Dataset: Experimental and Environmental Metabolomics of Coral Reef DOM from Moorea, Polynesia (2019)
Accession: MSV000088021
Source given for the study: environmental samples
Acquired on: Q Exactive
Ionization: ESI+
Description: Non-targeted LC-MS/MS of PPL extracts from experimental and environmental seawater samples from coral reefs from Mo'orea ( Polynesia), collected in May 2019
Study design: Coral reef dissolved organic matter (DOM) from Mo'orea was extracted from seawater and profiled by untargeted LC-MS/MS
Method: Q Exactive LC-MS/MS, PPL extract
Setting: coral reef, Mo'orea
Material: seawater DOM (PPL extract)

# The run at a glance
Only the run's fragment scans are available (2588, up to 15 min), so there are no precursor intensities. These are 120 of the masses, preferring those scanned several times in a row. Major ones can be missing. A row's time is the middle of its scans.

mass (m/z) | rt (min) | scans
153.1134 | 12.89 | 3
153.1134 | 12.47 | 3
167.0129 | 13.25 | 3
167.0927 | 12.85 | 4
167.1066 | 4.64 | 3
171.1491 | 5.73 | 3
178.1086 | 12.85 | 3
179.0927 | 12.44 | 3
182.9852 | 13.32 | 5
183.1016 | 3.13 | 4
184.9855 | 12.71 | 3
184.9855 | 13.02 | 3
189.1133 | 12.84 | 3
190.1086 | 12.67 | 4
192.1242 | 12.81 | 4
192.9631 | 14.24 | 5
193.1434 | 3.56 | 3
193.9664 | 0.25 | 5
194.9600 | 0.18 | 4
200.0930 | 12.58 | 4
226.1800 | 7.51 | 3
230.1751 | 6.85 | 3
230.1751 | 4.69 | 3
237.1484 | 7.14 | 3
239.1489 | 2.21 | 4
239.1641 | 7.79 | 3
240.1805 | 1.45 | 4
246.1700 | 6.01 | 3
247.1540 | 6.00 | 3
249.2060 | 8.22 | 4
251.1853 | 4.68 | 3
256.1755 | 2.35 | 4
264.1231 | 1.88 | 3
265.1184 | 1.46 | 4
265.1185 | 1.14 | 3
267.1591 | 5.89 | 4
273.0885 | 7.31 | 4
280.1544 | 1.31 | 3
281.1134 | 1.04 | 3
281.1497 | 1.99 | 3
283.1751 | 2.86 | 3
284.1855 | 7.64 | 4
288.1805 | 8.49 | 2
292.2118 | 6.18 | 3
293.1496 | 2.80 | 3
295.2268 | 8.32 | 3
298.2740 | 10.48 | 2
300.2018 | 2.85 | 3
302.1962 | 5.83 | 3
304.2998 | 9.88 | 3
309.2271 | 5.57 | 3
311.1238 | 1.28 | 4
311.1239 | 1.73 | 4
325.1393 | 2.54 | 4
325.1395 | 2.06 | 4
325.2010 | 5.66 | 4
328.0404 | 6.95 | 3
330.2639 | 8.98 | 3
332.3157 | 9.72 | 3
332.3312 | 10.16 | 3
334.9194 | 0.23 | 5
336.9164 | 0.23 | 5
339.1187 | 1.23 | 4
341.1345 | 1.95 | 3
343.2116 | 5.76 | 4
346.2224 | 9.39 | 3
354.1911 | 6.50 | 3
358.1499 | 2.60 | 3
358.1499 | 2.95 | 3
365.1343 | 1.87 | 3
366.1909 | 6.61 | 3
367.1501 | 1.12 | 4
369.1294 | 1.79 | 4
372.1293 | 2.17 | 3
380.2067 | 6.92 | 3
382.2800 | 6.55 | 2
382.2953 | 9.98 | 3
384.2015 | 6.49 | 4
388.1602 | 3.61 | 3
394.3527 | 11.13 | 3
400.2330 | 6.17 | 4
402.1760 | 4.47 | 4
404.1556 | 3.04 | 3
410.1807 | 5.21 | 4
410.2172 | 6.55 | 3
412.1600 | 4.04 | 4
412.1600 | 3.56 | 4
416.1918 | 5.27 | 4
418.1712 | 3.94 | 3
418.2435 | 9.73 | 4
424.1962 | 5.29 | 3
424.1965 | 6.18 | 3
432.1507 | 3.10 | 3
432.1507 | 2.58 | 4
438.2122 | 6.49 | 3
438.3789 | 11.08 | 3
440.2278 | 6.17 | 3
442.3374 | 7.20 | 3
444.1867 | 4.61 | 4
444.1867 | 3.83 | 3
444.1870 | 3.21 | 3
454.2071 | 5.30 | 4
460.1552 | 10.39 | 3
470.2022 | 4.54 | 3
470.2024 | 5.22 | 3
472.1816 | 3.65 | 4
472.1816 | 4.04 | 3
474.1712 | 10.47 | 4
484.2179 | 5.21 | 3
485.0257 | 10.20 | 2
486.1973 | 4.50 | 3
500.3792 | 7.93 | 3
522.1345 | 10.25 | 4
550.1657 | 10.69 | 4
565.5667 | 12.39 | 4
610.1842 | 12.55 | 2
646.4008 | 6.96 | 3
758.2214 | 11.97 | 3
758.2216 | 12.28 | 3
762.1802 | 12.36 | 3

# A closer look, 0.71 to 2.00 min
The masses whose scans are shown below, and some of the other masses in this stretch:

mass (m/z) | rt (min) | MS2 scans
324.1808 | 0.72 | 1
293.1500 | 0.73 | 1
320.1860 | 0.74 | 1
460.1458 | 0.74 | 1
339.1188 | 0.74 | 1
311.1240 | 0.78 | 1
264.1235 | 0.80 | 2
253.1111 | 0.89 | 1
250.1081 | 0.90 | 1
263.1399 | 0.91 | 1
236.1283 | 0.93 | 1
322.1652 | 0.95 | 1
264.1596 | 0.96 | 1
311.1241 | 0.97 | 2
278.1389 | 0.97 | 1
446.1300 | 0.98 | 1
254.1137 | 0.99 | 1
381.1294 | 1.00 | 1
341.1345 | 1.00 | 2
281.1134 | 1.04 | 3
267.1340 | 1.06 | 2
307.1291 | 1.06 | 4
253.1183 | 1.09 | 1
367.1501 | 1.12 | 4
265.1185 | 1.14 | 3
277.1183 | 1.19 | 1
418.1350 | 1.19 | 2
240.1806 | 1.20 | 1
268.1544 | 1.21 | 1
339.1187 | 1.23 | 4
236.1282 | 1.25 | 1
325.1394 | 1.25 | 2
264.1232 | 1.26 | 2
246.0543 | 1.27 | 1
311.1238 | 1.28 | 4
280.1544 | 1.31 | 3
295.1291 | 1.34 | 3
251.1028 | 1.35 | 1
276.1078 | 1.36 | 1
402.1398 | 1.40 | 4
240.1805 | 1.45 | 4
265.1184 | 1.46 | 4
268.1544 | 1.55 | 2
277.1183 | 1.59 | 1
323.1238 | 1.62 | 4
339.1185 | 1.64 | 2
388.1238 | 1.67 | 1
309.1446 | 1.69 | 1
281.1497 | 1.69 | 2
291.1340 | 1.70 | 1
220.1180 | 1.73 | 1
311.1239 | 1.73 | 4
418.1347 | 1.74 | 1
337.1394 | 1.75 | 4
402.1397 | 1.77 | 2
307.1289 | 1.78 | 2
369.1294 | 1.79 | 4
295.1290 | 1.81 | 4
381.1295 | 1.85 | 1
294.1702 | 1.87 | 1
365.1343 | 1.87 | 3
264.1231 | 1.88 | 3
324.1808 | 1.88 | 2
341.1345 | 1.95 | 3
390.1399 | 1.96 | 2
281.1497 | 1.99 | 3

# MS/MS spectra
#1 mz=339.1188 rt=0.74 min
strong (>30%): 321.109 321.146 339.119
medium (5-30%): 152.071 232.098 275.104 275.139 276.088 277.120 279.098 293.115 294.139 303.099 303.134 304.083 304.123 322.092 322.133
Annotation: C15H19N2O7+; most likely C15H18N2O7 as [M+H]+. No structure assigned.

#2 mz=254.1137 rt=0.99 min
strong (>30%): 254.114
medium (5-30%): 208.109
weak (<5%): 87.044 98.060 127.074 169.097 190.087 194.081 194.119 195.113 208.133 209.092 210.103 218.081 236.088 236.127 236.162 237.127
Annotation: Tentative composition C11H16N3O4+.
Peak formulas, by exact mass:
  87.044 C4H7O2+ (C7H9N3O2 lost)
  98.060 C5H8NO+ (C6H8N2O3 lost)
  169.097 C8H13N2O2+ (C3H3NO2 lost)
  194.081 C10H12NO3+ (CH4N2O lost)
  195.113 C10H15N2O2+ (CHNO2 lost)
  208.109 C10H14N3O2+ (CH2O2 lost)
  209.092 C10H13N2O3+ (CH3NO lost)
  254.114 precursor

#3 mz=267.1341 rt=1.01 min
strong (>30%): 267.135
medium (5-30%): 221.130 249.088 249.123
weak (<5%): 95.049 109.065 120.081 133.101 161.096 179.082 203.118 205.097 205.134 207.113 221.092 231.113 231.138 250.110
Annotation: Tentative composition C13H19N2O4+.
Peak formulas, by exact mass:
  95.049 C6H7O+ (C7H12N2O3 lost)
  109.065 C7H9O+ (C6H10N2O3 lost)
  120.081 C8H10N+ (C5H9NO4 lost)
  133.101 C10H13+ (C3H6N2O4 lost)
  161.096 C11H13O+ (C2H6N2O3 lost)
  179.082 C9H11N2O2+ (C4H8O2 lost)
  203.118 C12H15N2O+ (CH2O2 + H2O lost)
  205.097 C11H13N2O2+ (C2H6O2 lost)
  205.134 C12H17N2O+ (CH2O3 lost)
  207.113 C11H15N2O2+ (C2H4O2 lost)
  221.092 C11H13N2O3+ (C2H6O lost)
  231.113 C13H15N2O2+ (2 H2O lost)
  249.123 C13H17N2O3+ (H2O lost)
  267.135 precursor

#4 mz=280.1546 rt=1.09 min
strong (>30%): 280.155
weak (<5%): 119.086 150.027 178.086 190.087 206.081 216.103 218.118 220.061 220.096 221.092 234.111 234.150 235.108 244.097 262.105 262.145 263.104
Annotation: Tentative composition C15H22NO4+.

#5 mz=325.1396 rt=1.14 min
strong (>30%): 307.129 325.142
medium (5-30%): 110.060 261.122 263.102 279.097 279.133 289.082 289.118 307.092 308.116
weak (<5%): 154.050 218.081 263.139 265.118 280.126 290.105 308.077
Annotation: Precursor loses H2O to 307.129, 2 H2O to 289.118, C2H6O to 279.097, C2H4O2 to 265.118. By mass alone: 154.050 C7H8NO3+, 110.060 C6H8NO+.

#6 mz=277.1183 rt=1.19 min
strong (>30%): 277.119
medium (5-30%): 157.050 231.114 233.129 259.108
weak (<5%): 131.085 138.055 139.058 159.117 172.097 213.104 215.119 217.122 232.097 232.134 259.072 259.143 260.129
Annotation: C14H17N2O4+; most likely C14H16N2O4 as [M+H]+. No structure assigned.
Peak formulas, by exact mass:
  131.085 C10H11+ (C4H6N2O4 lost)
  138.055 C7H8NO2+ (C7H9NO2 lost)
  157.050 C7H9O4+ (C7H8N2 lost)
  159.117 C12H15+ (C2H2N2O4 lost)
  172.097 C8H14NO3+ (C6H3NO lost)
  232.097 C13H14NO3+ (CH3NO lost)
  233.129 C13H17N2O2+ (CO2 lost)
  259.108 C14H15N2O3+ (H2O lost)
  277.119 precursor

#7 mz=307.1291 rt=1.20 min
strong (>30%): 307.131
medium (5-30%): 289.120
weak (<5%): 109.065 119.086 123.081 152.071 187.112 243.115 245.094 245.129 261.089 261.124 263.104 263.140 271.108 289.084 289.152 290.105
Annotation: Precursor loses H2O to 289.120, 2 H2O to 271.108, CO2 to 263.140, CH2O2 to 261.124. By mass alone: 152.071 C8H10NO2+, 123.081 C8H11O+, 119.086 C9H11+, 109.065 C7H9O+.

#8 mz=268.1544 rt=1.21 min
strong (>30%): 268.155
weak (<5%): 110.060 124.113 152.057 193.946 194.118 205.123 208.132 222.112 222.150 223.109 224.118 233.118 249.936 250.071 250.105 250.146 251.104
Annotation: Tentative composition C14H22NO4+. A better scan would help confirm this.
Peak formulas, by exact mass:
  110.060 C6H8NO+ (C8H14O3 lost)
  124.113 C8H14N+ (C6H8O4 lost)
  194.118 C11H16NO2+ (C3H6O2 lost)
  205.123 C13H17O2+ (CH5NO2 lost)
  208.132 C12H18NO2+ (C2H4O2 lost)
  222.112 C12H16NO3+ (C2H6O lost)
  222.150 C13H20NO2+ (CH2O2 lost)
  233.118 C14H17O3+ (H2O + NH3 lost)
  268.155 precursor

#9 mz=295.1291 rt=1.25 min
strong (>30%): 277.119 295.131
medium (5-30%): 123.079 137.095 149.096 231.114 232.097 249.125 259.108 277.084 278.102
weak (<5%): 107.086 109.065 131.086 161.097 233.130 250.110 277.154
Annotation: Precursor loses H2O to 277.119, 2 H2O to 259.108, CH2O2 to 249.125, CH2O2 + H2O to 231.114. By mass alone: 149.096 C10H13O+, 131.086 C10H11+, 109.065 C7H9O+, 107.086 C8H11+.

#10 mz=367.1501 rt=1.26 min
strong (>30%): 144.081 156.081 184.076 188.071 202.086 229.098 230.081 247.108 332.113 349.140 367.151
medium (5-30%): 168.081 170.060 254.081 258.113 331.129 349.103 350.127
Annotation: Precursor loses H2O to 349.140, H2O + NH3 to 332.113, 2 H2O to 331.129. Formula candidates: C17H23N2O7+ 0.93. If right, neutral C17H22N2O7, [M+H]+. Assuming C17H23N2O7+: assigned product ions: 349.140 C17H21N2O6+, 332.113 C17H18NO6+, 331.129 C17H19N2O5+, 258.113 C15H16NO3+, 254.081 C15H12NO3+, 247.108 C13H15N2O3+, 230.081 C13H12NO3+, 229.098 C13H13N2O2+, 202.086 C12H12NO2+, 188.071 C11H10NO2+, 184.076 C12H10NO+, 170.060 C11H8NO+, 168.081 C12H10N+, 156.081 C11H10N+, 144.081 C10H10N+.

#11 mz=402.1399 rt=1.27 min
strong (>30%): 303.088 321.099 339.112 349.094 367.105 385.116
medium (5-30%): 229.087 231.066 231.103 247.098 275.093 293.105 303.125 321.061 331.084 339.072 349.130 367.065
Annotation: The ion is C17H24NO10+. A better scan would help confirm this.

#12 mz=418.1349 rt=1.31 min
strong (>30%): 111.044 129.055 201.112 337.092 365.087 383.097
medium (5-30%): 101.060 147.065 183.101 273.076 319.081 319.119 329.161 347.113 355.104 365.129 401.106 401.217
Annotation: C17H24NO11+; most likely C17H20O11 as [M+NH4]+. No structure assigned.
Peak formulas, by exact mass:
  101.060 C5H9O2+
  111.044 C6H7O2+
  129.055 C6H9O3+
  147.065 C6H11O4+
  183.101 C10H15O3+
  201.112 C10H17O4+
  273.076 C15H13O5+
  319.081 C16H15O7+
  337.092 C16H17O8+
  365.087 C17H17O9+ (2 H2O + NH3 lost)
  383.097 C17H19O10+ (H2O + NH3 lost)

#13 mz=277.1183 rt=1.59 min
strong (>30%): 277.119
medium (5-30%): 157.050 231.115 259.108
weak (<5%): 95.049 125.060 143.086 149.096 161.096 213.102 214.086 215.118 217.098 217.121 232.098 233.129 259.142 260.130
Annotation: C14H17N2O4+; most likely C14H16N2O4 as [M+H]+. No structure assigned.
Peak formulas, by exact mass:
  95.049 C6H7O+ (C8H10N2O3 lost)
  125.060 C7H9O2+ (C7H8N2O2 lost)
  143.086 C11H11+ (C3H6N2O4 lost)
  149.096 C10H13O+ (C4H4N2O3 lost)
  157.050 C7H9O4+ (C7H8N2 lost)
  161.096 C11H13O+ (C3H4N2O3 lost)
  213.102 C13H13N2O+ (CH2O2 + H2O lost)
  214.086 C13H12NO2+ (CH5NO2 lost)
  215.118 C13H15N2O+ (CH2O3 lost)
  233.129 C13H17N2O2+ (CO2 lost)
  259.108 C14H15N2O3+ (H2O lost)
  277.119 precursor

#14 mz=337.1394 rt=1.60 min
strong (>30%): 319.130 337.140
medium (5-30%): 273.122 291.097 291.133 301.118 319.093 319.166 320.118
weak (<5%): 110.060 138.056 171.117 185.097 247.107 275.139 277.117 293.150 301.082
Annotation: Tentative composition C16H21N2O6+.
Peak formulas, by exact mass:
  110.060 C6H8NO+
  138.056 C7H8NO2+ (C9H13NO4 lost)
  171.117 C13H15+ (C3H6N2O6 lost)
  185.097 C13H13O+ (C3H8N2O5 lost)
  275.139 C15H19N2O3+ (CH2O3 lost)
  291.097 C14H15N2O5+ (C2H6O lost)
  291.133 C15H19N2O4+ (CH2O2 lost)
  293.150 C15H21N2O4+ (CO2 lost)
  301.118 C16H17N2O4+ (2 H2O lost)
  319.130 C16H19N2O5+ (H2O lost)
  337.140 precursor

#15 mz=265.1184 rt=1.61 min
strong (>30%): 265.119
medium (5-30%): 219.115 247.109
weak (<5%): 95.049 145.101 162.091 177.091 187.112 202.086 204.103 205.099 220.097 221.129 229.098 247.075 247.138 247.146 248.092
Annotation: The ion is C13H17N2O4+.
Peak formulas, by exact mass:
  95.049 C6H7O+ (C7H10N2O3 lost)
  145.101 C11H13+ (C2H4N2O4 lost)
  162.091 C10H12NO+ (C3H5NO3 lost)
  177.091 C11H13O2+ (C2H4N2O2 lost)
  202.086 C12H12NO2+ (CH5NO2 lost)
  204.103 C12H14NO2+ (CH3NO2 lost)
  220.097 C12H14NO3+ (CH3NO lost)
  221.129 C12H17N2O2+ (CO2 lost)
  229.098 C13H13N2O2+ (2 H2O lost)
  247.109 C13H15N2O3+ (H2O lost)
  248.092 C13H14NO4+ (NH3 lost)
  265.119 precursor

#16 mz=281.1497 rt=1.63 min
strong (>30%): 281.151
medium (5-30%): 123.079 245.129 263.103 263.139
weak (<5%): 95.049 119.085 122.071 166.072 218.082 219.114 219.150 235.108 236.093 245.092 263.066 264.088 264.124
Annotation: The ion is C14H21N2O4+.
Peak formulas, by exact mass:
  95.049 C6H7O+ (C8H14N2O3 lost)
  119.085 C9H11+ (C5H10N2O4 lost)
  218.082 C12H12NO3+
  219.114 C12H15N2O2+ (C2H6O2 lost)
  219.150 C13H19N2O+ (CH2O3 lost)
  235.108 C12H15N2O3+ (C2H6O lost)
  245.129 C14H17N2O2+ (2 H2O lost)
  263.139 C14H19N2O3+ (H2O lost)
  264.124 C14H18NO4+ (NH3 lost)
  281.151 precursor

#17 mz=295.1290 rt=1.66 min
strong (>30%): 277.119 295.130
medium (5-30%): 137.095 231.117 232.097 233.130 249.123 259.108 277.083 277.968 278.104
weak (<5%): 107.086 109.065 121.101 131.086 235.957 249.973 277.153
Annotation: The ion is C14H19N2O5+.
Peak formulas, by exact mass:
  107.086 C8H11+ (C6H8N2O5 lost)
  109.065 C7H9O+ (C7H10N2O4 lost)
  121.101 C9H13+ (C5H6N2O5 lost)
  131.086 C10H11+ (C4H8N2O5 lost)
  232.097 C13H14NO3+ (CH5NO2 lost)
  249.123 C13H17N2O3+ (CH2O2 lost)
  259.108 C14H15N2O3+ (2 H2O lost)
  277.119 C14H17N2O4+ (H2O lost)
  295.130 precursor

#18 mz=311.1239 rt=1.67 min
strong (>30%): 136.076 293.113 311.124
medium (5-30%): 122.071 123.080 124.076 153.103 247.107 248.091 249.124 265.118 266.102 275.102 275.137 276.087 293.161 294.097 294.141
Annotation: C14H19N2O6+; most likely C14H18N2O6 as [M+H]+. No structure assigned.
Peak formulas, by exact mass:
  123.080 C8H11O+ (C6H8N2O5 lost)
  124.076 C7H10NO+ (C7H9NO5 lost)
  136.076 C8H10NO+ (C6H9NO5 lost)
  153.103 C8H13N2O+ (C6H6O5 lost)
  247.107 C13H15N2O3+ (CH2O2 + H2O lost)
  248.091 C13H14NO4+ (CH5NO2 lost)
  249.124 C13H17N2O3+ (CH2O3 lost)
  265.118 C13H17N2O4+ (CH2O2 lost)
  266.102 C13H16NO5+ (CH3NO lost)
  275.102 C14H15N2O4+ (2 H2O lost)
  276.087 C14H14NO5+ (H2O + NH3 lost)
  293.113 C14H17N2O5+ (H2O lost)
  294.097 C14H16NO6+ (NH3 lost)
  311.124 precursor

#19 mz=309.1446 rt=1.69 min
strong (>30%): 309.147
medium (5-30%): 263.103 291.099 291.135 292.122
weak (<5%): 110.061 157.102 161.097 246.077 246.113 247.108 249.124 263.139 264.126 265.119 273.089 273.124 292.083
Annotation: Precursor loses H2O to 291.135, 2 H2O to 273.124, C2H6O to 263.103, C2H4O2 to 249.124. By mass alone: 110.061 C6H8NO+.

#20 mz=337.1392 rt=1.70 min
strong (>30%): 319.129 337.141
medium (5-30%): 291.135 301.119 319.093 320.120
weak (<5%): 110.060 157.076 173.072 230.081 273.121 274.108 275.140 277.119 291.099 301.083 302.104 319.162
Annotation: C16H21N2O6+; most likely C16H20N2O6 as [M+H]+. No structure assigned.
Peak formulas, by exact mass:
  110.060 C6H8NO+
  157.076 C10H9N2+ (C6H12O6 lost)
  173.072 C10H9N2O+ (C6H12O5 lost)
  230.081 C13H12NO3+ (C3H9NO3 lost)
  274.108 C15H16NO4+ (CH5NO2 lost)
  275.140 C15H19N2O3+ (CH2O3 lost)
  277.119 C14H17N2O4+ (C2H4O2 lost)
  291.099 C14H15N2O5+ (C2H6O lost)
  291.135 C15H19N2O4+ (CH2O2 lost)
  301.119 C16H17N2O4+ (2 H2O lost)
  319.129 C16H19N2O5+ (H2O lost)
  337.141 precursor

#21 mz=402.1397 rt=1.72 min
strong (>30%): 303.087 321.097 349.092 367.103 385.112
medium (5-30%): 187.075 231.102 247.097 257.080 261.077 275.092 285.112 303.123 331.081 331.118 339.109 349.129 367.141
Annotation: C17H24NO10+; most likely C17H20O10 as [M+NH4]+. No structure assigned.
Peak formulas, by exact mass:
  187.075 C12H11O2+
  231.102 C14H15O3+ (C3H9NO7 lost)
  247.097 C14H15O4+ (C3H9NO6 lost)
  261.077 C14H13O5+
  275.092 C15H15O5+
  303.087 C16H15O6+
  321.097 C16H17O7+
  331.081 C17H15O7+
  349.092 C17H17O8+ (2 H2O + NH3 lost)
  367.103 C17H19O9+ (H2O + NH3 lost)
  385.112 C17H21O10+ (NH3 lost)

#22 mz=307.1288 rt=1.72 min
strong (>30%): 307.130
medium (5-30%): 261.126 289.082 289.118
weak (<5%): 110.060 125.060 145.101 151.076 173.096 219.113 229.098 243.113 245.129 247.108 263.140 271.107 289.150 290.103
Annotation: The ion is C15H19N2O5+.
Peak formulas, by exact mass:
  110.060 C6H8NO+ (C9H11NO4 lost)
  125.060 C7H9O2+ (C8H10N2O3 lost)
  145.101 C11H13+ (C4H6N2O5 lost)
  151.076 C9H11O2+ (C6H8N2O3 lost)
  173.096 C12H13O+ (C3H6N2O4 lost)
  219.113 C12H15N2O2+ (C3H4O3 lost)
  229.098 C13H13N2O2+ (C2H6O3 lost)
  243.113 C14H15N2O2+ (CH2O2 + H2O lost)
  245.129 C14H17N2O2+ (CH2O3 lost)
  247.108 C13H15N2O3+ (C2H4O2 lost)
  271.107 C15H15N2O3+ (2 H2O lost)
  289.118 C15H17N2O4+ (H2O lost)
  290.103 C15H16NO5+ (NH3 lost)
  307.130 precursor

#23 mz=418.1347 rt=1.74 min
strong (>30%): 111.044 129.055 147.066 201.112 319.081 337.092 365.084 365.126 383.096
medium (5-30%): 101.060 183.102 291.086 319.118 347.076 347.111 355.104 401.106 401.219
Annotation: C17H24NO11+; most likely C17H20O11 as [M+NH4]+. No structure assigned.
Peak formulas, by exact mass:
  101.060 C5H9O2+
  111.044 C6H7O2+
  129.055 C6H9O3+
  147.066 C6H11O4+
  183.102 C10H15O3+
  201.112 C10H17O4+
  291.086 C15H15O6+
  319.081 C16H15O7+
  337.092 C16H17O8+
  347.076 C17H15O8+

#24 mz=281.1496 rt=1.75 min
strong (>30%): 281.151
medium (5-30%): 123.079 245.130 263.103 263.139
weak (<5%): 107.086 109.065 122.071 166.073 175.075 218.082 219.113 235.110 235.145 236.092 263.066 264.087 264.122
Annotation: The ion is C14H21N2O4+.
Peak formulas, by exact mass:
  107.086 C8H11+ (C6H10N2O4 lost)
  109.065 C7H9O+ (C7H12N2O3 lost)
  166.073 C8H10N2O2+•
  175.075 C11H11O2+ (C3H10N2O2 lost)
  218.082 C12H12NO3+
  219.113 C12H15N2O2+ (C2H6O2 lost)
  236.092 C12H14NO4+ (C2H7N lost)
  263.139 C14H19N2O3+ (H2O lost)
  264.122 C14H18NO4+ (NH3 lost)
  281.151 precursor

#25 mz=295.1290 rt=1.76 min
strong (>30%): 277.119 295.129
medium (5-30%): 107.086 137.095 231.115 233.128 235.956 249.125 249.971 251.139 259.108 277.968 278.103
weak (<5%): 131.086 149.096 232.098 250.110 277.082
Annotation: The ion is C14H19N2O5+.
Peak formulas, by exact mass:
  107.086 C8H11+ (C6H8N2O5 lost)
  131.086 C10H11+ (C4H8N2O5 lost)
  149.096 C10H13O+ (C4H6N2O4 lost)
  232.098 C13H14NO3+ (CH5NO2 lost)
  233.128 C13H17N2O2+ (CH2O3 lost)
  251.139 C13H19N2O3+ (CO2 lost)
  259.108 C14H15N2O3+ (2 H2O lost)
  277.119 C14H17N2O4+ (H2O lost)
  278.103 C14H16NO5+ (NH3 lost)
  295.129 precursor

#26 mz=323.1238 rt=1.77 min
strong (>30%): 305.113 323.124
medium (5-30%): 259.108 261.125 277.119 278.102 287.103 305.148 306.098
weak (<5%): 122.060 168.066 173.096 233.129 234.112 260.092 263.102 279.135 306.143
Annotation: The ion is C15H19N2O6+.
Peak formulas, by exact mass:
  122.060 C7H8NO+
  168.066 C8H10NO3+ (C7H9NO3 lost)
  173.096 C12H13O+ (C3H6N2O5 lost)
  233.129 C13H17N2O2+ (C2H2O4 lost)
  234.112 C13H16NO3+ (C2H3NO3 lost)
  259.108 C14H15N2O3+ (CH2O2 + H2O lost)
  260.092 C14H14NO4+ (CH5NO2 lost)
  263.102 C13H15N2O4+ (C2H4O2 lost)
  277.119 C14H17N2O4+ (CH2O2 lost)
  278.102 C14H16NO5+ (CH3NO lost)
  287.103 C15H15N2O4+ (2 H2O lost)
  305.113 C15H17N2O5+ (H2O lost)
  306.098 C15H16NO6+ (NH3 lost)
  323.124 precursor

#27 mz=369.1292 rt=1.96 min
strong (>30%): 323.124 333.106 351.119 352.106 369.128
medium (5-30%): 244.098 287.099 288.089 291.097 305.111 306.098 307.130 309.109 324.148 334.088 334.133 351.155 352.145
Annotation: The ion is C16H21N2O8+. A better scan would help confirm this.
Peak formulas, by exact mass:
  244.098 C14H14NO3+ (C2H7NO5 lost)
  305.111 C12H19NO8+•
  307.130 C15H19N2O5+ (CH2O3 lost)
  309.109 C14H17N2O6+ (C2H4O2 lost)
  323.124 C15H19N2O6+ (CH2O2 lost)
  351.119 C16H19N2O7+ (H2O lost)
  369.128 precursor

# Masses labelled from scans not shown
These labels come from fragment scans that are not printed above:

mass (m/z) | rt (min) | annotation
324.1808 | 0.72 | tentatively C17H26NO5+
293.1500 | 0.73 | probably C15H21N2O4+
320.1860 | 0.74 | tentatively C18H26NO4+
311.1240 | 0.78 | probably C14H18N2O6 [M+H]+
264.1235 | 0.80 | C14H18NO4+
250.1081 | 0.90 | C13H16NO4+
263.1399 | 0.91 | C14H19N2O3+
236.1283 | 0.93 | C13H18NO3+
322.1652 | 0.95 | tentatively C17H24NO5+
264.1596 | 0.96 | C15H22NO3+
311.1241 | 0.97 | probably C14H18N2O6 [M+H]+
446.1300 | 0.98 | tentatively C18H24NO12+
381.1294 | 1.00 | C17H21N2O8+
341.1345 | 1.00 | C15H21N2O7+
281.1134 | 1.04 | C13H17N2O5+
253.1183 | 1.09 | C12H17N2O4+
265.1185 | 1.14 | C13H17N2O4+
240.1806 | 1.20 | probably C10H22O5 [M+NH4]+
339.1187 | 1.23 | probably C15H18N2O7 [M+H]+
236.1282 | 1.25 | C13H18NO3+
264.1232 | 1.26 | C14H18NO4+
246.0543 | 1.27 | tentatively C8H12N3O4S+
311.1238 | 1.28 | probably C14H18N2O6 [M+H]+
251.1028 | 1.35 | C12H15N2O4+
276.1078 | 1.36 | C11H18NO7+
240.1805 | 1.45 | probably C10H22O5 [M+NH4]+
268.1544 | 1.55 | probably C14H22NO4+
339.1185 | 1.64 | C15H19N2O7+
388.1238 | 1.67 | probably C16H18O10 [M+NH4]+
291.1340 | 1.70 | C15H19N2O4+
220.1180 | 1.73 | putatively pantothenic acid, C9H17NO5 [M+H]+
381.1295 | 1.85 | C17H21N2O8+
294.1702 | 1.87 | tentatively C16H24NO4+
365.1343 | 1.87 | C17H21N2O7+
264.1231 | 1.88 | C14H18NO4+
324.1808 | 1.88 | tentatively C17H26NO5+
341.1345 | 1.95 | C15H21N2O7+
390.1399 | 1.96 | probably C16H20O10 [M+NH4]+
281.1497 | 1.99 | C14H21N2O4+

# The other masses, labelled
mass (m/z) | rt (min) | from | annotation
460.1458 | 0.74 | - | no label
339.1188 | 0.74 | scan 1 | probably C15H18N2O7 [M+H]+
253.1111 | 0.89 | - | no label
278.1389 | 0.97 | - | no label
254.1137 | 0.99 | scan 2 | tentatively C11H16N3O4+
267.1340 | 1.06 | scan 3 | tentatively C13H19N2O4+
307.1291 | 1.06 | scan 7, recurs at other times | no label (perhaps background, or a peak's tail)
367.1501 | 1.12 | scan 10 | no label
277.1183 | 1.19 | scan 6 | probably C14H16N2O4 [M+H]+
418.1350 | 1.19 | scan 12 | probably C17H20O11 [M+NH4]+
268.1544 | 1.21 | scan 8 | tentatively C14H22NO4+
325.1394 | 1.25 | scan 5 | no label
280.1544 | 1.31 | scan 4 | tentatively C15H22NO4+
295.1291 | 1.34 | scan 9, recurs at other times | no label (perhaps background, or a peak's tail)
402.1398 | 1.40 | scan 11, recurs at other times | probably C17H24NO10+ (perhaps background, or a peak's tail)
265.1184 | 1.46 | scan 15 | C13H17N2O4+
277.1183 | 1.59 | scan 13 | probably C14H16N2O4 [M+H]+
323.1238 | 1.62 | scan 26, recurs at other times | C15H19N2O6+ (perhaps background, or a peak's tail)
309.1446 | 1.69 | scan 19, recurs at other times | no label (perhaps background, or a peak's tail)
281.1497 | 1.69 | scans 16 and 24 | C14H21N2O4+
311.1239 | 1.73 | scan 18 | probably C14H18N2O6 [M+H]+
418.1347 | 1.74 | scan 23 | probably C17H20O11 [M+NH4]+
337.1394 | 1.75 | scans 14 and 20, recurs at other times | probably C16H20N2O6 [M+H]+ (perhaps background, or a peak's tail)
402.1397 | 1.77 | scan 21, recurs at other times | probably C17H20O10 [M+NH4]+ (perhaps background, or a peak's tail)
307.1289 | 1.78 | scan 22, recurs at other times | C15H19N2O5+ (perhaps background, or a peak's tail)
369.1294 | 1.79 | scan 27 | probably C16H21N2O8+
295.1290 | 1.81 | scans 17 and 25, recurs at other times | C14H19N2O5+ (perhaps background, or a peak's tail)